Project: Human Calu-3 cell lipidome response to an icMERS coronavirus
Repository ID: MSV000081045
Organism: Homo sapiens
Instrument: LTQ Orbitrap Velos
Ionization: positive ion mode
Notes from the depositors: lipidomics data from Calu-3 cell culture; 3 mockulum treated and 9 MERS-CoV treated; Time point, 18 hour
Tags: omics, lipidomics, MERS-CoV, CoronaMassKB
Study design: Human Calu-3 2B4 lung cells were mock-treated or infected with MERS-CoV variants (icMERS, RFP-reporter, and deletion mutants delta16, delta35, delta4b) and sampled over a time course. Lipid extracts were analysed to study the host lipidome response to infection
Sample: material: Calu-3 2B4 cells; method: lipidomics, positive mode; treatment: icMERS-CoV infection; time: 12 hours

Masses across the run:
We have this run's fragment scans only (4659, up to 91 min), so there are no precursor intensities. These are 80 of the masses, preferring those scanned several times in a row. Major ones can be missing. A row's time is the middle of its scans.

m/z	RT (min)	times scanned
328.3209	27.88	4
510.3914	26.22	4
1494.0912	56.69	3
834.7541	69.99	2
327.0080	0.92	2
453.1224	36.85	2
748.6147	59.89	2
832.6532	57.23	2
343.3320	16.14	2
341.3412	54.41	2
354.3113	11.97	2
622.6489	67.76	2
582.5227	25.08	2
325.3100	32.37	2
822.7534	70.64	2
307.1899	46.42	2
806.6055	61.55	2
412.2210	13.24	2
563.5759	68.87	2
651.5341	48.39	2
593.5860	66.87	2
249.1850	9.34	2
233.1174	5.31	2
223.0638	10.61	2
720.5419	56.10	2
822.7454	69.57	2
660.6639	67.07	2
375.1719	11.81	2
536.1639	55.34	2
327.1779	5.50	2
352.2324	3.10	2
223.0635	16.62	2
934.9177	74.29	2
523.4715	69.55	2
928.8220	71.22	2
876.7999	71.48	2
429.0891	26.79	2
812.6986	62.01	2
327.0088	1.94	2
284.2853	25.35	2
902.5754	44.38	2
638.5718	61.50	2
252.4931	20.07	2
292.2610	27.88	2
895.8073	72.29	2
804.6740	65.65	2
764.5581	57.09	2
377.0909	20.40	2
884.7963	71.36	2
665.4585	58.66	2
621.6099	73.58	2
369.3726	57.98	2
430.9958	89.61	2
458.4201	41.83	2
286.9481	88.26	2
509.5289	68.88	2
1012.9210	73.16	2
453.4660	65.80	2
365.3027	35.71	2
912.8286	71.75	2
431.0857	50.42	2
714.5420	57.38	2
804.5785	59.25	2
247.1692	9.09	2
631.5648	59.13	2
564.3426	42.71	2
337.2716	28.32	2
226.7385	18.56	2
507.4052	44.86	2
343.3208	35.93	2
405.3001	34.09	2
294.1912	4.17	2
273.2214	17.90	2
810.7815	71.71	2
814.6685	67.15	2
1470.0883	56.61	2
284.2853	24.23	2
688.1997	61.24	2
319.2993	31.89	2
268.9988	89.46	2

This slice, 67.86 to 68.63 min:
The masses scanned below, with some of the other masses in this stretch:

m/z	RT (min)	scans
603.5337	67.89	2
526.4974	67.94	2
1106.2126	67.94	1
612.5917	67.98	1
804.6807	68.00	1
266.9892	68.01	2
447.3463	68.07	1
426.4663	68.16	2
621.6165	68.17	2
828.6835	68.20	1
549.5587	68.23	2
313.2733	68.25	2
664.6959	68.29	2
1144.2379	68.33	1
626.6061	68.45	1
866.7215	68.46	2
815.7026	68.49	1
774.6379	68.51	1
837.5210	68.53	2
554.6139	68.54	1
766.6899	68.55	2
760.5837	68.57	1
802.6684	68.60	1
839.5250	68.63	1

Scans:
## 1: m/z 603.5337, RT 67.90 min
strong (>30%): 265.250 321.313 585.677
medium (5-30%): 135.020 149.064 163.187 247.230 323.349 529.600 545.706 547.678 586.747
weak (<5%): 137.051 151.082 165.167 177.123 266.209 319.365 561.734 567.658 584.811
The ion is C39H71O4+. A better scan would help confirm this.

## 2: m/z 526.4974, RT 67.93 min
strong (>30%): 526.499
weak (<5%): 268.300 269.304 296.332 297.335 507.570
Likely inorganic or metal-containing ion. A better scan would help confirm this.

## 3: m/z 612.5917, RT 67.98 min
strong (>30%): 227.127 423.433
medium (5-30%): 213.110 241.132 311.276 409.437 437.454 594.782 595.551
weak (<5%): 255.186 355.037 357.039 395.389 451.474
Tentative composition C38H78NO4+. Some main peaks are unassigned, so the spectrum may be mixed.

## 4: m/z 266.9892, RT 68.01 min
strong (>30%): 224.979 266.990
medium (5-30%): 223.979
Likely inorganic or metal-containing ion.

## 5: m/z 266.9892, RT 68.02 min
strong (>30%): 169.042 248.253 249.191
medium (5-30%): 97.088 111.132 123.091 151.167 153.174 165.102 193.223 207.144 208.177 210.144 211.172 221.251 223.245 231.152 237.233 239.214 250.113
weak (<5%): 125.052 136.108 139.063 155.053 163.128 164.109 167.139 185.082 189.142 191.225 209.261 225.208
Likely inorganic or metal-containing ion. A better scan would help confirm this.

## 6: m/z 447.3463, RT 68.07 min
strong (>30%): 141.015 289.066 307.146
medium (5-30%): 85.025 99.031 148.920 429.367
Tentative composition C28H47O4+. A better scan would help confirm this. Some main peaks are unassigned, so the spectrum may be mixed.

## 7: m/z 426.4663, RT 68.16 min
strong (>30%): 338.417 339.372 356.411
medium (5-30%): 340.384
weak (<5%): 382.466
The ion is C28H60NO+. A better scan would help confirm this. Some main peaks are unassigned, so the spectrum may be mixed.

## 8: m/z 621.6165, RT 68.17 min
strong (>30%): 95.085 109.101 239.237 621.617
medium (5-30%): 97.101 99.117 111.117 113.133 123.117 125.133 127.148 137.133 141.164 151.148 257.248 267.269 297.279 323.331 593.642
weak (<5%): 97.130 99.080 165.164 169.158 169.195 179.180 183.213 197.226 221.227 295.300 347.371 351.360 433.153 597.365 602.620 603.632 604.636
Ranked ion formulas (unconfirmed): C41H81O3+ 0.78. The first would be C41H80O3 as [M+H]+. Assuming C41H81O3+: peaks explained: 323.331 C22H43O+, 297.279 C19H37O2+, 295.300 C20H39O+, 267.269 C18H35O+, 257.248 C16H33O2+, 239.237 C16H31O+, 221.227 C16H29+, 197.226 C14H29+, 179.180 C13H23+, 169.195 C12H25+, 165.164 C12H21+, 151.148 C11H19+, 141.164 C10H21+, 137.133 C10H17+, 127.148 C9H19+, 125.133 C9H17+, 123.117 C9H15+, 113.133 C8H17+, 111.117 C8H15+, 109.101 C8H13+, 99.117 C7H15+, 97.101 C7H13+, 95.085 C7H11+.

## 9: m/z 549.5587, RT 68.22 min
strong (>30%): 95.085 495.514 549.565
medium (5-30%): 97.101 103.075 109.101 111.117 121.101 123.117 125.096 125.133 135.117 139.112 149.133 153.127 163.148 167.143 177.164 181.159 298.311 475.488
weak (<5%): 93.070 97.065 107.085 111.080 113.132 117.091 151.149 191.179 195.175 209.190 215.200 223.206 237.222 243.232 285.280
Ranked ion formulas (unconfirmed): C37H73O2+ 0.67. Assuming C37H73O2+: assigned ions: 495.514 C33H67O2+, 475.488 C33H63O+, 243.232 C15H31O2+, 237.222 C16H29O+, 223.206 C15H27O+, 215.200 C13H27O2+, 209.190 C14H25O+, 195.175 C13H23O+, 191.179 C14H23+, 181.159 C12H21O+, 177.164 C13H21+, 167.143 C11H19O+, 163.148 C12H19+, 153.127 C10H17O+, 151.149 C11H19+, 149.133 C11H17+, 139.112 C9H15O+, 135.117 C10H15+, 125.133 C9H17+, 125.096 C8H13O+, 123.117 C9H15+, 121.101 C9H13+, 117.091 C6H13O2+, 113.132 C8H17+, 111.117 C8H15+, 111.080 C7H11O+, 109.101 C8H13+, 107.085 C8H11+, 103.075 C5H11O2+, 97.101 C7H13+, 97.065 C6H9O+, 95.085 C7H11+, 93.070 C7H9+.

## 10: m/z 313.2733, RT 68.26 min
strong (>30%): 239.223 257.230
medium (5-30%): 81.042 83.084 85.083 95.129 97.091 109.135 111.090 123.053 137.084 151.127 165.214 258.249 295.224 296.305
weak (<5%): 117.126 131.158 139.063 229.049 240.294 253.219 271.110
Tentative composition C19H37O3+. A better scan would help confirm this.

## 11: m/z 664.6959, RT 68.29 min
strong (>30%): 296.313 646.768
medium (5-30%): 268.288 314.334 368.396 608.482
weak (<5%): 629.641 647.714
The ion is C44H90NO2+. A better scan would help confirm this. Some main peaks are unassigned, so the spectrum may be mixed.

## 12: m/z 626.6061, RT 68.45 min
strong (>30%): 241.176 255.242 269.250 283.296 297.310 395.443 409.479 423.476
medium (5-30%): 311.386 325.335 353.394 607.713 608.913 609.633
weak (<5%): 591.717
Tentative composition C39H80NO4+. A better scan would help confirm this.

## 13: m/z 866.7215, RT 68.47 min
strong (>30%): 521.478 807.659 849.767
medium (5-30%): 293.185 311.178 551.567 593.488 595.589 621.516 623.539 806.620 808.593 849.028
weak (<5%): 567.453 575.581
Tentative composition C55H96NO6+. Class: Glycerolipids.
Assigned peaks:
  311.178 C24H23+
  623.539 C42H71O3+

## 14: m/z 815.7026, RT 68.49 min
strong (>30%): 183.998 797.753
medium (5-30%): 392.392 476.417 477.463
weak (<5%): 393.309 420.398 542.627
Tentative composition C47H96N2O6P+. A better scan would help confirm this. Some main peaks are unassigned, so the spectrum may be mixed.

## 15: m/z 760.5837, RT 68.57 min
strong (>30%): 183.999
The ion is C42H83NO8P+. A better scan would help confirm this.

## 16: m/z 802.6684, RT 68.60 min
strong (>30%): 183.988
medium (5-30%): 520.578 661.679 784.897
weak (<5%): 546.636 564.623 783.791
Tentative composition C46H93NO7P+. A better scan would help confirm this.

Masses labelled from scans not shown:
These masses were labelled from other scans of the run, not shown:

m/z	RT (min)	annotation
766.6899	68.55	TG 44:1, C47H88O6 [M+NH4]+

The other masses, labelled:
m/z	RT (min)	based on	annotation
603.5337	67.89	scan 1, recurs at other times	probably C39H71O4+ (perhaps background, or a peak's tail)
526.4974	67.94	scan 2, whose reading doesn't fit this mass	no label
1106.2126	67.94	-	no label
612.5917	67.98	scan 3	tentatively C38H78NO4+ (the spectrum may be mixed)
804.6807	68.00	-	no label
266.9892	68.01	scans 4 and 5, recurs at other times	probably an inorganic or metal-containing ion (perhaps background, or a peak's tail)
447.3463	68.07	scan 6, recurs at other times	tentatively C28H47O4+ (the spectrum may be mixed) (perhaps background, or a peak's tail)
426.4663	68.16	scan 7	probably C28H60NO+ (the spectrum may be mixed)
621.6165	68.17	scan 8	no label
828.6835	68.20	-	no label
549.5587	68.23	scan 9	no label
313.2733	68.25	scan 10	tentatively C19H37O3+
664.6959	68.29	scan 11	probably C44H90NO2+ (the spectrum may be mixed)
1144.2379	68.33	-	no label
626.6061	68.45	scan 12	tentatively C39H80NO4+
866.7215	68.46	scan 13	tentatively C55H96NO6+
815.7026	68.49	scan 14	tentatively C47H96N2O6P+ (the spectrum may be mixed)
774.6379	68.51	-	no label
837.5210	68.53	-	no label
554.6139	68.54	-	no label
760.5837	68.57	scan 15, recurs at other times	probably C42H83NO8P+ (perhaps background, or a peak's tail)
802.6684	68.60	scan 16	tentatively C46H93NO7P+
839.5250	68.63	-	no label